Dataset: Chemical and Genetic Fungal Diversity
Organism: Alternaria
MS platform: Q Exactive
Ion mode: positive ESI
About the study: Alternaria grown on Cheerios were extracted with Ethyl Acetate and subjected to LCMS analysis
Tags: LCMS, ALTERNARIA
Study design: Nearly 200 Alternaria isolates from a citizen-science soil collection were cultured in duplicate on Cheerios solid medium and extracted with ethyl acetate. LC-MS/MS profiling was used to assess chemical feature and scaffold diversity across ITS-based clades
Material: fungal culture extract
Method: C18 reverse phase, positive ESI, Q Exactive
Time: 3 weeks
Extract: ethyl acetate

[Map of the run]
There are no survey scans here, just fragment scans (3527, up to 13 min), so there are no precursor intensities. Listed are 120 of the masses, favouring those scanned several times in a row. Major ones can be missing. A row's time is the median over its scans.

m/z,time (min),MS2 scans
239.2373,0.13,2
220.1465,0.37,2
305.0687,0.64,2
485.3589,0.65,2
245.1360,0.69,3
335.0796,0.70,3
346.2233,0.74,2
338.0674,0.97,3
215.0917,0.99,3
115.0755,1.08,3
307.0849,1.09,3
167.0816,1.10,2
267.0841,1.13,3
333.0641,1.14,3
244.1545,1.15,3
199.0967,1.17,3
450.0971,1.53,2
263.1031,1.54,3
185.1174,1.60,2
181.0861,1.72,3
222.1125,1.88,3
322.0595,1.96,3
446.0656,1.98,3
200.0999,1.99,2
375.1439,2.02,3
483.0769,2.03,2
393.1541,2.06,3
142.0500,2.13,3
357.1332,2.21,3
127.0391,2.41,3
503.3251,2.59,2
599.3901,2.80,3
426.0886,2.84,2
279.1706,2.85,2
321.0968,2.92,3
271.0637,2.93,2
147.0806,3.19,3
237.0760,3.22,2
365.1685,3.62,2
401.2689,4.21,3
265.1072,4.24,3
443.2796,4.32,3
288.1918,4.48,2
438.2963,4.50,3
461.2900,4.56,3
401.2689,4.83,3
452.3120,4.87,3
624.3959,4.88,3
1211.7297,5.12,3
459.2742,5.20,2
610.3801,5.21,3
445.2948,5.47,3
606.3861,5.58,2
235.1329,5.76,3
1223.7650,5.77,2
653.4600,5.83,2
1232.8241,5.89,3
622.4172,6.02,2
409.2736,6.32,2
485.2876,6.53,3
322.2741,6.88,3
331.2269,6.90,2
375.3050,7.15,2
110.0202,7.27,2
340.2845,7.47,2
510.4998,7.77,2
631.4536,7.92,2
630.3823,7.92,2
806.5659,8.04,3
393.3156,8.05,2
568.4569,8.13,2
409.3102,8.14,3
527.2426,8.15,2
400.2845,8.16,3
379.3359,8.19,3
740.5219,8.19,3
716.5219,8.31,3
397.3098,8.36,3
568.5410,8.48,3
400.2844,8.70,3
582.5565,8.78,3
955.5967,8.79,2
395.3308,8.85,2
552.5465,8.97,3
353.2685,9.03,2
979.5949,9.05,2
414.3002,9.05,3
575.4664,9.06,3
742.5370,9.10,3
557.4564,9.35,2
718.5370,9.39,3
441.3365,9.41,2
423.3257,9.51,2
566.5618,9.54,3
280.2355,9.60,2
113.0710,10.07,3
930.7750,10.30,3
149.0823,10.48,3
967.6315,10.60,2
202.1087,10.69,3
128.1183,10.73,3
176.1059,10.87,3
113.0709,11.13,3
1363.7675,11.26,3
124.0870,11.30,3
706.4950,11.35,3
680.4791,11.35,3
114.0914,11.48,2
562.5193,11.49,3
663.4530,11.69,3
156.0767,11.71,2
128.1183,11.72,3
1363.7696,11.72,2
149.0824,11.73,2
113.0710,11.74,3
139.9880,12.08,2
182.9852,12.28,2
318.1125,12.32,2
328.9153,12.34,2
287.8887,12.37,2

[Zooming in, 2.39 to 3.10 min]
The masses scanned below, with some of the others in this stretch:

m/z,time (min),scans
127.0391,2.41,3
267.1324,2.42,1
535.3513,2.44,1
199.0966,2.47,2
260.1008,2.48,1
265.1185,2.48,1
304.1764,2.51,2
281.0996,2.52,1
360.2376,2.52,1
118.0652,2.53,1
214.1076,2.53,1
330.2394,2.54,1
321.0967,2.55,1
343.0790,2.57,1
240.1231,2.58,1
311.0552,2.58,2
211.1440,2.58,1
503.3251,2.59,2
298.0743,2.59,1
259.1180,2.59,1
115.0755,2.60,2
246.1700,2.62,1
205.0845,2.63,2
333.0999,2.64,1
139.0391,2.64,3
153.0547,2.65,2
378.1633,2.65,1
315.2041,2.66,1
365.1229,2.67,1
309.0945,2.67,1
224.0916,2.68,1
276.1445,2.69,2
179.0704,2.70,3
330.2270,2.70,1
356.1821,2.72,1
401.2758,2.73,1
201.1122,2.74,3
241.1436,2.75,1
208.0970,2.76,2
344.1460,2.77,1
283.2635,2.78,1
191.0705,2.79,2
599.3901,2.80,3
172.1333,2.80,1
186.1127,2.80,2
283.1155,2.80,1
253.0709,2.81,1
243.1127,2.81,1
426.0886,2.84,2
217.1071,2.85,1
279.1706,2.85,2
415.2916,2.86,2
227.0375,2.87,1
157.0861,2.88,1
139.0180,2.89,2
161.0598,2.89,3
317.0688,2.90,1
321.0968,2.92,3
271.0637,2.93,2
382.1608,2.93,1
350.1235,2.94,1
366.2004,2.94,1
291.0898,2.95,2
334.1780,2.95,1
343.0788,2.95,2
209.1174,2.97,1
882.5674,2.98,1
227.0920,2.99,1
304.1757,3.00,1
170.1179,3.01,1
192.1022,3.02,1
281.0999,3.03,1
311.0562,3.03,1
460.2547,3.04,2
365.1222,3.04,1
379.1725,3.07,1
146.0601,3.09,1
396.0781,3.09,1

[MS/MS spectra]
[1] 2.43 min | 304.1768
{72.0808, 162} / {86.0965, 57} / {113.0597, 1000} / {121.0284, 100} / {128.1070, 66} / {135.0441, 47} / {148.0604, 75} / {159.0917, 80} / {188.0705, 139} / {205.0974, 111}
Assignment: [M+NH4]+ of C14H22O6; best candidate, uncertain: C=C(C)C(=O)OCCOCCOCCOC(=O)C(=C)C. Estimated probability 0.70.
Candidates for C14H22O6 [M+NH4]+, with the chance of each:
C=C(C)C(=O)OCCOCCOCCOC(=O)C(=C)C 0.70
none of these 0.30
Peak formulas, by exact mass:
113.0597 C6H9O2+
121.0284 C7H5O2+
135.0441 C8H7O2+
188.0705 C11H10NO2+

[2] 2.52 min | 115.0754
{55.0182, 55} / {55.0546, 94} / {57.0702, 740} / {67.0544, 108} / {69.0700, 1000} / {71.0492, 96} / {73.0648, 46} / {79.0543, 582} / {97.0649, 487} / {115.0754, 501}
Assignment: Ion formula C6H11O2+; adduct and structure open. Estimated probability 1.00.
Peak formulas, by exact mass:
55.0182 C3H3O+ (loss of C3H8O)
55.0546 C4H7+ (loss of C2H4O2)
57.0702 C4H9+ (loss of C2H2O2)
67.0544 C5H7+ (loss of CH4O2)
69.0700 C5H9+ (loss of CH2O2)
71.0492 C4H7O+ (loss of C2H4O)
73.0648 C4H9O+ (loss of C2H2O)
79.0543 C6H7+ (loss of 2 H2O)
97.0649 C6H9O+ (loss of H2O)
115.0754 C6H11O2+ precursor

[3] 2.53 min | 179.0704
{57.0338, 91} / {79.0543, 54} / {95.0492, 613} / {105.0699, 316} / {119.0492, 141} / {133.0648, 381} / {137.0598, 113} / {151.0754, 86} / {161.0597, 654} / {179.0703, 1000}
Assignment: Ion formula C10H11O3+; adduct and structure open. Estimated probability 1.00.
Peak formulas, by exact mass:
57.0338 C3H5O+
79.0543 C6H7+
95.0492 C6H7O+ (loss of C4H4O2)
105.0699 C8H9+ (loss of C2H2O3)
119.0492 C8H7O+ (loss of C2H4O2)
133.0648 C9H9O+ (loss of CH2O2)
137.0598 C8H9O2+ (loss of C2H2O)
151.0754 C9H11O2+ (loss of CO)
161.0597 C10H9O2+ (loss of H2O)
179.0703 C10H11O3+ precursor

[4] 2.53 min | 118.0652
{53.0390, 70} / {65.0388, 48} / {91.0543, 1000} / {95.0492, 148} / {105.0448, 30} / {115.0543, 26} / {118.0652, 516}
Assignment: Ion formula C8H8N+; adduct and structure open. Estimated probability 1.00.
Peak formulas, by exact mass:
53.0390 C4H5+ (loss of C4H3N)
65.0388 C5H5+ (loss of C3H3N)
91.0543 C7H7+ (loss of HCN)
118.0652 C8H8N+ precursor

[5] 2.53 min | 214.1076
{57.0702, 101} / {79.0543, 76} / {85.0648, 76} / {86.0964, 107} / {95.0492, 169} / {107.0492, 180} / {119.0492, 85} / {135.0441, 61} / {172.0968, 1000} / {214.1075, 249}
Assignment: Ion formula C10H16NO4+; adduct and structure open. Estimated probability 1.00.
Peak formulas, by exact mass:
57.0702 C4H9+
79.0543 C6H7+
85.0648 C5H9O+
95.0492 C6H7O+
107.0492 C7H7O+
119.0492 C8H7O+
135.0441 C8H7O2+
172.0968 C8H14NO3+ (loss of C2H2O)
214.1075 C10H16NO4+ precursor

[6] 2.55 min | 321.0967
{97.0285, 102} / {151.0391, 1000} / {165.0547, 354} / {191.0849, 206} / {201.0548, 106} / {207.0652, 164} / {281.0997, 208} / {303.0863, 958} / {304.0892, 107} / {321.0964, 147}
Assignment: Likely formula C16H16O7 ([M+H]+, ion C16H17O7+). Estimated probability 0.79.
Candidates for C16H16O7 [M+H]+, with the chance of each:
4'-Methyl-epigallocatechin, COc1c(O)cc(C2Oc3cc(O)cc(O)c3CC2O)cc1O 0.08
Oc1cc(O)c2c(c1)OC(Cc1cc(O)c(O)c(O)c1)C(O)C2 0.06
none of these 0.86
Peak formulas, by exact mass:
97.0285 C5H5O2+
151.0391 C8H7O3+
165.0547 C9H9O3+
191.0849 C15H11+
201.0548 C12H9O3+
207.0652 C11H11O4+
303.0863 C16H15O6+ (loss of H2O)
321.0964 C16H17O7+ precursor

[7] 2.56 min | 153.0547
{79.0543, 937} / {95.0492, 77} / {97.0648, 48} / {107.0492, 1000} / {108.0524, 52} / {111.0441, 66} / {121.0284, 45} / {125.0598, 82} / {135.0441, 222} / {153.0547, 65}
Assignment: Likely formula C8H8O3 ([M+H]+, ion C8H9O3+). Estimated probability 0.96.
Candidates for C8H8O3 [M+H]+, with the chance of each:
6,8a-dihydro-4aH-pyrano[3,2-b]pyran-2-one, O=C1C=CC2OCC=CC2O1 0.06
CC1OC1C=C1C=CC(=O)O1 (in silico) 0.06
5-[(E)-4-hydroxybut-2-enylidene]furan-2-one, O=C1C=CC(=CC=CCO)O1 0.03
none of these 0.85
Peak formulas, by exact mass:
79.0543 C6H7+ (loss of C2H2O3)
95.0492 C6H7O+ (loss of C2H2O2)
97.0648 C6H9O+ (loss of C2O2)
107.0492 C7H7O+ (loss of CH2O2)
111.0441 C6H7O2+ (loss of C2H2O)
121.0284 C7H5O2+ (loss of CH4O)
125.0598 C7H9O2+ (loss of CO)
135.0441 C8H7O2+ (loss of H2O)
153.0547 C8H9O3+ precursor

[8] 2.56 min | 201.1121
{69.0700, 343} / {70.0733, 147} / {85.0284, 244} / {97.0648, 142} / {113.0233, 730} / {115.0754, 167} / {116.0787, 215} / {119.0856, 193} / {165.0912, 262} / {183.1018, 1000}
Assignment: Ion formula C10H17O4+; adduct and structure open. Estimated probability 1.00.
Peak formulas, by exact mass:
69.0700 C5H9+
85.0284 C4H5O2+
97.0648 C6H9O+
113.0233 C5H5O3+ (loss of C5H12O)
115.0754 C6H11O2+ (loss of C4H6O2)
119.0856 C9H11+
165.0912 C10H13O2+ (loss of 2 H2O)
183.1018 C10H15O3+ (loss of H2O)

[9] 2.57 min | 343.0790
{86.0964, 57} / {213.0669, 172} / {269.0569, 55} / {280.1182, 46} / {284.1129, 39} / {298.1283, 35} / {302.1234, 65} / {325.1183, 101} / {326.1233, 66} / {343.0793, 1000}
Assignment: Comes out with scan 6, and the two masses fit one molecule, C16H16O7, as [M+H]+ there and [M+Na]+ here. From this scan alone: Low-mass fragments fit 86.0964 C5H12N+. Commonly read as 86.0964 (leucine or isoleucine immonium), though other structures fit. No formula scored well. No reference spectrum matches.

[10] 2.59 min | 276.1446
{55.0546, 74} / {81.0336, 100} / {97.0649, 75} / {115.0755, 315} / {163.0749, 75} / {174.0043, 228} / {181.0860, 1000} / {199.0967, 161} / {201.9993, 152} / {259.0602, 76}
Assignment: Likely formula C12H18O6 ([M+NH4]+, ion C12H22NO6+). Estimated probability 0.98.
Peak formulas, by exact mass:
55.0546 C4H7+
81.0336 C5H5O+
97.0649 C6H9O+
115.0755 C6H11O2+
163.0749 C10H11O2+
181.0860 C10H13O3+
199.0967 C10H15O4+ (loss of C2H7NO2)

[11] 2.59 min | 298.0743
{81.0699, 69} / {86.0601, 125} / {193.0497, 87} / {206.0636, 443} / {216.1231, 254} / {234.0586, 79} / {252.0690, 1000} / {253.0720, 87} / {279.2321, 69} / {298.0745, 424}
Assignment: Ion formula probably C13H16NO5S+. Estimated probability 0.59.
Peak formulas, by exact mass:
81.0699 C6H9+
86.0601 C4H8NO+
193.0497 C10H9O4+
206.0636 C11H12NOS+ (loss of C2H4O4)
234.0586 C12H12NO2S+ (loss of CH2O2 + H2O)
252.0690 C12H14NO3S+ (loss of CH2O2)
298.0745 C13H16NO5S+ precursor

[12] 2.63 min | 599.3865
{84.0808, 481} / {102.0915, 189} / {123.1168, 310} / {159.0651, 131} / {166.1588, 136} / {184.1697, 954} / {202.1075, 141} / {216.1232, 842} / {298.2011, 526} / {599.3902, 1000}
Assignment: Low-mass fragments fit 166.1588 C11H20N+, 123.1168 C9H15+, 102.0915 C5H12NO+, 84.0808 C5H10N+. Commonly read as 84.0808 (lysine or pipecolate immonium), though other structures fit. No formula scored well. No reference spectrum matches.

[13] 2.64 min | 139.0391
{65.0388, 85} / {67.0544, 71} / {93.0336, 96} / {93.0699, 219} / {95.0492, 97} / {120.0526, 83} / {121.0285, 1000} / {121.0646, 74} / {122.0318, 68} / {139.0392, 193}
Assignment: Ion formula C7H7O3+; adduct and structure open. Estimated probability 1.00.
Peak formulas, by exact mass:
65.0388 C5H5+ (loss of C2H2O3)
67.0544 C5H7+ (loss of C2O3)
93.0336 C6H5O+ (loss of CH2O2)
95.0492 C6H7O+ (loss of CO2)
121.0285 C7H5O2+ (loss of H2O)
139.0392 C7H7O3+ precursor

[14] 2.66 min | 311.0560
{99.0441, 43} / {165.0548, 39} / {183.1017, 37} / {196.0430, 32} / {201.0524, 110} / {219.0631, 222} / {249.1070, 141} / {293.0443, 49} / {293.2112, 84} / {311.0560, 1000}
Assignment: Ion formula probably C12H16NaO6S+. Another ion of the same compound would help confirm this. Estimated probability 0.73.
Peak formulas, by exact mass:
99.0441 C5H7O2+
165.0548 C9H9O3+
183.1017 C10H15O3+
201.0524 C10H10NaO3+
219.0631 C10H12NaO4+ (loss of C2H4O2S)
311.0560 C12H16NaO6S+ precursor

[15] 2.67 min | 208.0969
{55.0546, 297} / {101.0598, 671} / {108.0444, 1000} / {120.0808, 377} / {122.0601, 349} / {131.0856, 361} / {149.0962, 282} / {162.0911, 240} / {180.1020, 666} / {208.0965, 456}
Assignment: Ion formula C11H14NO3+; adduct and structure open. Estimated probability 0.99.
Peak formulas, by exact mass:
55.0546 C4H7+
101.0598 C5H9O2+
108.0444 C6H6NO+
120.0808 C8H10N+ (loss of C3H4O3)
122.0601 C7H8NO+ (loss of C4H6O2)
131.0856 C10H11+ (loss of CH3NO3)
149.0962 C10H13O+ (loss of CHNO2)
162.0911 C10H12NO+ (loss of CH2O2)
180.1020 C10H14NO2+ (loss of CO)
208.0965 C11H14NO3+ precursor

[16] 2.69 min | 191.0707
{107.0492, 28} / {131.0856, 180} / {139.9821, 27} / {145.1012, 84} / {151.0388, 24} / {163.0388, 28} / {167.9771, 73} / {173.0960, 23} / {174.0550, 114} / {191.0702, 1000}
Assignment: Ion formula C11H11O3+; adduct and structure open. This scan alone may not settle the call. Estimated probability 0.95.
Candidates for C11H10O3 [M+H]+, with the chance of each:
8-hydroxy-3,5-dimethylchromen-2-one, Cc1cc2c(C)ccc(O)c2oc1=O 0.05
7-hydroxy-3,8-dimethylchromen-2-one, Cc1cc2ccc(O)c(C)c2oc1=O 0.05
none of these 0.90
Peak formulas, by exact mass:
107.0492 C7H7O+ (loss of C4H4O2)
151.0388 C8H7O3+ (loss of C3H4)
163.0388 C9H7O3+ (loss of C2H4)
191.0702 C11H11O3+ precursor

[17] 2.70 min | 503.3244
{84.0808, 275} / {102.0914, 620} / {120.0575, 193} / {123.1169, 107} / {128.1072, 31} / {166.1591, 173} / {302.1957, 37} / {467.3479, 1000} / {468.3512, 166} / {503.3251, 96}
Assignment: Neutral losses: HCl to 467.3479. Low-mass fragments fit 166.1591 C11H20N+, 123.1169 C9H15+, 102.0914 C5H12NO+, 84.0808 C5H10N+. Commonly read as 84.0808 (lysine or pipecolate immonium), though other structures fit. No formula scored well. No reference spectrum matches.

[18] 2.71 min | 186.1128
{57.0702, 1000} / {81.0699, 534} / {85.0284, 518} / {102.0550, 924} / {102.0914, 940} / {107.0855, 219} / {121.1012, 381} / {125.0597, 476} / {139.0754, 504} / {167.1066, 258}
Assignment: Likely formula C9H15NO3 ([M+H]+, ion C9H16NO3+). Estimated probability 0.81.
Candidates for C9H15NO3 [M+H]+, with the chance of each:
CC(=O)CC(=O)NC(=O)CC(C)C (in silico) 0.07
2-methyl-N-(3-oxobutanoyl)butanamide, CCC(C)C(=O)NC(=O)CC(C)=O 0.06
N-(3-oxobutanoyl)pentanamide, CCCCC(=O)NC(=O)CC(C)=O 0.04
none of these 0.83
Peak formulas, by exact mass:
57.0702 C4H9+
81.0699 C6H9+
85.0284 C4H5O2+
102.0550 C4H8NO2+ (loss of C5H8O)
102.0914 C5H12NO+ (loss of C4H4O2)
107.0855 C8H11+ (loss of CH5NO3)
125.0597 C7H9O2+ (loss of C2H7NO)
139.0754 C8H11O2+ (loss of CH5NO)

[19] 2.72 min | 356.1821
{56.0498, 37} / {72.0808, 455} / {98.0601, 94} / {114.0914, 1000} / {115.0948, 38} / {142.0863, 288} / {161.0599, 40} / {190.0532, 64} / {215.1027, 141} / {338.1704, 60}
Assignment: Ion formula C16H26N3O6+; adduct and structure open. Estimated probability 0.95.
Peak formulas, by exact mass:
72.0808 C4H10N+
98.0601 C5H8NO+
114.0914 C6H12NO+
142.0863 C7H12NO2+
215.1027 C9H15N2O4+
338.1704 C16H24N3O5+ (loss of H2O)

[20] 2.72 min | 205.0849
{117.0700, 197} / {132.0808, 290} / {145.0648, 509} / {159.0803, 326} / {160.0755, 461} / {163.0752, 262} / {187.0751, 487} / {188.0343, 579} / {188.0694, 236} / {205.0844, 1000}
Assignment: Neutral losses: H2O to 187.0751, C2H2O to 163.0752, CH2O2 to 159.0803, C2H4O2 to 145.0648. Low-mass fragments fit 132.0808 C9H10N+, 117.0700 C9H9+. No formula scored well. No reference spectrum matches.

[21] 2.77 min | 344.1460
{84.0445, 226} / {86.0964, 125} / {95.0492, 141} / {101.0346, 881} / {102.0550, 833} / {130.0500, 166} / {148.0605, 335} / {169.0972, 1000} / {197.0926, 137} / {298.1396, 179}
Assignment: Likely formula C14H21N3O7 ([M+H]+, ion C14H22N3O7+). Estimated probability 0.98. Likely class: Carboxylic acids and derivatives.
Peak formulas, by exact mass:
84.0445 C4H6NO+
86.0964 C5H12N+
95.0492 C6H7O+
101.0346 C3H5N2O2+
102.0550 C4H8NO2+
130.0500 C5H8NO3+
148.0605 C5H10NO4+
169.0972 C8H13N2O2+
197.0926 C9H13N2O3+
298.1396 C13H20N3O5+ (loss of CH2O2)

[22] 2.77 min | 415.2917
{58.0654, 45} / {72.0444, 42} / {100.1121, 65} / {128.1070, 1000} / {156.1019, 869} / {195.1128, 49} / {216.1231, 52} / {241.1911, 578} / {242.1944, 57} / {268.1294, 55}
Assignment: Low-mass fragments fit 156.1019 C8H14NO2+, 128.1070 C7H14NO+, 100.1121 C6H14N+. Candidate ion formulas, none certain: C20H39N4O5+ 0.33. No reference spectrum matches.

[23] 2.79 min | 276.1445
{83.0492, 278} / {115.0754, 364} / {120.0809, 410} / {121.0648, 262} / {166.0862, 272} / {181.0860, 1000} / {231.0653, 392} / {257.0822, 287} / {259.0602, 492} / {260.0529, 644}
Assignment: Ion formula C12H22NO6+; adduct and structure open. Estimated probability 0.96.
Peak formulas, by exact mass:
83.0492 C5H7O+
115.0754 C6H11O2+
121.0648 C8H9O+
166.0862 C9H12NO2+
181.0860 C10H13O3+

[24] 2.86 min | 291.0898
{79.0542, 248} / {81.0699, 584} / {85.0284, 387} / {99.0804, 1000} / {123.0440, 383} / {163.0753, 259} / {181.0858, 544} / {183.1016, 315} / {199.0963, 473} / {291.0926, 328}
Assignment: Likely formula C12H18O6S ([M+H]+, ion C12H19O6S+). Estimated probability 0.81.
Peak formulas, by exact mass:
79.0542 C6H7+
81.0699 C6H9+
85.0284 C4H5O2+
99.0804 C6H11O+
123.0440 C7H7O2+
163.0753 C10H11O2+
181.0858 C10H13O3+
183.1016 C10H15O3+
199.0963 C10H15O4+ (loss of C2H4O2S)
291.0926 C12H19O6S+ precursor

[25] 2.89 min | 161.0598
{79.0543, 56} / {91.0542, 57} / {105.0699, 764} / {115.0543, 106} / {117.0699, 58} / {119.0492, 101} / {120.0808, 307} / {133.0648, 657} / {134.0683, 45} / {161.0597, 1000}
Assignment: Neutral losses: CO to 133.0648, C2H2O to 119.0492, CH2O2 to 115.0543. Low-mass fragments fit 117.0699 C9H9+, 115.0543 C9H7+, 105.0699 C8H9+, 91.0542 C7H7+, 79.0543 C6H7+. No formula scored well. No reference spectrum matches.

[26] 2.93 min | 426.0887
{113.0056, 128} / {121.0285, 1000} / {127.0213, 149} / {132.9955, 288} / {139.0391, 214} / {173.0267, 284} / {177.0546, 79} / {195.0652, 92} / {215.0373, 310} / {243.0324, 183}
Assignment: Likely formula C15H20O9S2 ([M+NH4]+, ion C15H24NO9S2+). Estimated probability 0.81.
Peak formulas, by exact mass:
113.0056 C5H5OS+
121.0285 C7H5O2+
127.0213 C6H7OS+
132.9955 C4H5O3S+
139.0391 C7H7O3+
173.0267 C7H9O3S+
177.0546 C10H9O3+
195.0652 C10H11O4+
215.0373 C9H11O4S+
243.0324 C10H11O5S+

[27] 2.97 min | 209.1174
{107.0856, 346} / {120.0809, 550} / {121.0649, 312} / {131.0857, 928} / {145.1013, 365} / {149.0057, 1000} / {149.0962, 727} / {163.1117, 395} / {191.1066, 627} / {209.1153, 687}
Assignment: Neutral losses: H2O to 191.1066, CH2O2 to 163.1117, C2H4O2 to 149.0962, CH2O2 + H2O to 145.1013. Low-mass fragments fit 163.1117 C11H15O+, 149.0962 C10H13O+, 145.1013 C11H13+, 131.0857 C10H11+, 121.0649 C8H9O+, 107.0856 C8H11+. No formula scored well. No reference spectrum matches.

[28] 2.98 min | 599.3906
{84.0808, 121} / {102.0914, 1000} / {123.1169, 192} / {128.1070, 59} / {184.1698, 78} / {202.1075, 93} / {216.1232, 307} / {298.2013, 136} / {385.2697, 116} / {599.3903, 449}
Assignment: Candidate ion formulas, none certain: C31H55N2O9+ 0.64. If C31H55N2O9+: fragment formulas: 385.2697 C20H37N2O5+, 298.2013 C16H28NO4+, 216.1232 C10H18NO4+, 202.1075 C9H16NO4+, 184.1698 C11H22NO+, 128.1070 C7H14NO+, 123.1169 C9H15+, 102.0914 C5H12NO+, 84.0808 C5H10N+. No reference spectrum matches.

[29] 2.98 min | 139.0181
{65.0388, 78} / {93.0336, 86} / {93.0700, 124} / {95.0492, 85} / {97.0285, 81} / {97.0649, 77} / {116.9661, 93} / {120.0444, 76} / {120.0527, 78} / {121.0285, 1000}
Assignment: Low-mass fragments fit 65.0388 C5H5+. No formula scored well. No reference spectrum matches.

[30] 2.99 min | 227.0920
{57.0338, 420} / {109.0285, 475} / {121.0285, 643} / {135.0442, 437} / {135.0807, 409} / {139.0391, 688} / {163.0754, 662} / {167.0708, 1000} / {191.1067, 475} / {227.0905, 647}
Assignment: Neutral losses: C2H4O2 to 167.0708, CH2O2 + H2O to 163.0754. Low-mass fragments fit 167.0708 C9H11O3+, 139.0391 C7H7O3+, 135.0807 C9H11O+, 109.0285 C6H5O2+, 57.0338 C3H5O+. No formula scored well. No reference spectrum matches.

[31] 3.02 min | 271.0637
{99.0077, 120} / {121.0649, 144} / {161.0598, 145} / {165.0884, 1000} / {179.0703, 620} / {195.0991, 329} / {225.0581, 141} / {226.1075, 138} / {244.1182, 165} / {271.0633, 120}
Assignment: Ion formula probably C12H15O5S+. This scan alone may not settle the call. Some main peaks are unassigned, so the spectrum may be mixed.

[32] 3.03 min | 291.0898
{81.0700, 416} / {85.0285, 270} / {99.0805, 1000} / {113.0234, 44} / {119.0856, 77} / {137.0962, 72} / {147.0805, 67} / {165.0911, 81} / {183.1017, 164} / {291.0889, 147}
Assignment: Ion formula probably C12H19O6S+. This scan alone may not settle the call. Estimated probability 0.86.
Peak formulas, by exact mass:
81.0700 C6H9+
85.0285 C4H5O2+
99.0805 C6H11O+
113.0234 C5H5O3+
119.0856 C9H11+
137.0962 C9H13O+
147.0805 C10H11O+
165.0911 C10H13O2+
183.1017 C10H15O3+
291.0889 C12H19O6S+ precursor

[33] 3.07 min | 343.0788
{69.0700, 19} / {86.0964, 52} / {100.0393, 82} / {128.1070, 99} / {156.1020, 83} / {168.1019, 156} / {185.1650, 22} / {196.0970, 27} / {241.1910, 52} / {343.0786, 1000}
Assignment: Low-mass fragments fit 156.1020 C8H14NO2+, 128.1070 C7H14NO+, 100.0393 C4H6NO2+, 86.0964 C5H12N+, 69.0700 C5H9+. Commonly read as 86.0964 (leucine or isoleucine immonium), though other structures fit. No formula scored well. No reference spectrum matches.

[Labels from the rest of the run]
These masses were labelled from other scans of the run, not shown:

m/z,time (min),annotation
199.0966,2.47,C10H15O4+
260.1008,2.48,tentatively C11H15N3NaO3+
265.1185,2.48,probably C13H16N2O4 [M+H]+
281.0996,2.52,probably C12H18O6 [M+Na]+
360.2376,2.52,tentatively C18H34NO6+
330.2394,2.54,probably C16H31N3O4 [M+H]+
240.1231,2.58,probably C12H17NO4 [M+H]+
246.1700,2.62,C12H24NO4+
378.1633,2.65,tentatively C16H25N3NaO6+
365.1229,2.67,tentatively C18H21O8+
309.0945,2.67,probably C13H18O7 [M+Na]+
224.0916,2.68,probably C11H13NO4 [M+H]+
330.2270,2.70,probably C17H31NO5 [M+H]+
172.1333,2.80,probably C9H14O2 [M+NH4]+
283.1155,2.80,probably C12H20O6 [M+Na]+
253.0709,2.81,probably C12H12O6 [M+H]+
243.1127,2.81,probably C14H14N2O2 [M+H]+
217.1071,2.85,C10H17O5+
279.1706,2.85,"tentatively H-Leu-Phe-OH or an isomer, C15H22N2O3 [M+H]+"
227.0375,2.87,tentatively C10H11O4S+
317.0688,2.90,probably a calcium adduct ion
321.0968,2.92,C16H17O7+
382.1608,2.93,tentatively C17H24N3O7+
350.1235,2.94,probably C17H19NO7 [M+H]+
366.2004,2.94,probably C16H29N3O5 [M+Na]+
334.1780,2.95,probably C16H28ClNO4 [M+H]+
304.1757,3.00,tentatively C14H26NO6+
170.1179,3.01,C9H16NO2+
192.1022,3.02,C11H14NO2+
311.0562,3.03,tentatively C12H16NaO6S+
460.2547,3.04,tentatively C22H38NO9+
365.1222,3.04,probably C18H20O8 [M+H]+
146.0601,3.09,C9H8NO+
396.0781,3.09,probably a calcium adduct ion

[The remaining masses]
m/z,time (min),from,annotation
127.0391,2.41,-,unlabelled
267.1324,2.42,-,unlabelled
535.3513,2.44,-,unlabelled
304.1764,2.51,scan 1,"tentatively C=C(C)C(=O)OCCOCCOCCOC(=O)C(=C)C, C14H22O6 [M+NH4]+, usually a lab contaminant"
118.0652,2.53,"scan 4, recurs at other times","C8H8N+ (perhaps background, or a peak's tail)"
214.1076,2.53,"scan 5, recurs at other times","C10H16NO4+ (perhaps background, or a peak's tail)"
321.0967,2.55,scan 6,probably C16H16O7 [M+H]+
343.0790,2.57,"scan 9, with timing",probably [M+Na]+ of the molecule that gives 321.0967 (C16H16O7)
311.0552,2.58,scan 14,tentatively C12H16NaO6S+
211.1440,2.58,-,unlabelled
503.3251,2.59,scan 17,unlabelled
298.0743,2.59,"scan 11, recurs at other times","tentatively C13H16NO5S+ (perhaps background, or a peak's tail)"
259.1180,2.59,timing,probably [M+H]+ of the molecule that gives 281.0996 (C12H18O6)
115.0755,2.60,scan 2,C6H11O2+
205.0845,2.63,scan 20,unlabelled
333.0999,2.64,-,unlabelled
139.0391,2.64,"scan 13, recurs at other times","C7H7O3+ (perhaps background, or a peak's tail)"
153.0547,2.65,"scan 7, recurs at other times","probably C8H8O3 [M+H]+ (perhaps background, or a peak's tail)"
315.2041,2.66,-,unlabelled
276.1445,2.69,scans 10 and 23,probably C12H18O6 [M+NH4]+
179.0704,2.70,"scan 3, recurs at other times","C10H11O3+ (perhaps background, or a peak's tail)"
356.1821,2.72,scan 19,C16H26N3O6+
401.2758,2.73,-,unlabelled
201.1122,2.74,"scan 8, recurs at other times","C10H17O4+ (perhaps background, or a peak's tail)"
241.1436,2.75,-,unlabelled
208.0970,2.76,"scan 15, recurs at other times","C11H14NO3+ (perhaps background, or a peak's tail)"
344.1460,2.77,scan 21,probably C14H21N3O7 [M+H]+
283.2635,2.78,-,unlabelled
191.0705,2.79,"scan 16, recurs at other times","probably C11H11O3+ (perhaps background, or a peak's tail)"
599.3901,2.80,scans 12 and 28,unlabelled
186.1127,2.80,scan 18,probably C9H15NO3 [M+H]+
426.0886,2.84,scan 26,probably C15H20O9S2 [M+NH4]+
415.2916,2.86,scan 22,unlabelled
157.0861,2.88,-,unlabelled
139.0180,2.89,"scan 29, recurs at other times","unlabelled (perhaps background, or a peak's tail)"
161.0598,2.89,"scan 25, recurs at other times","unlabelled (perhaps background, or a peak's tail)"
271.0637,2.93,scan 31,tentatively C12H15O5S+ (the spectrum may be mixed)
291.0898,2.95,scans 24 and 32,probably C12H18O6S [M+H]+
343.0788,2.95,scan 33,unlabelled
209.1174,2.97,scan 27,unlabelled
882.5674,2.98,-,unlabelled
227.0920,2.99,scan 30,unlabelled
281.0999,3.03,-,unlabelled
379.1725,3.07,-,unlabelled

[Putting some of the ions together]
- At 2.52 min, 2 masses probably come from one molecule, C12H18O6: 281.0996 [M+Na]+ and 259.1180 [M+H]+.
- At 2.55 min, 2 masses probably come from one molecule, C16H16O7: 321.0967 [M+H]+ and 343.0790 [M+Na]+.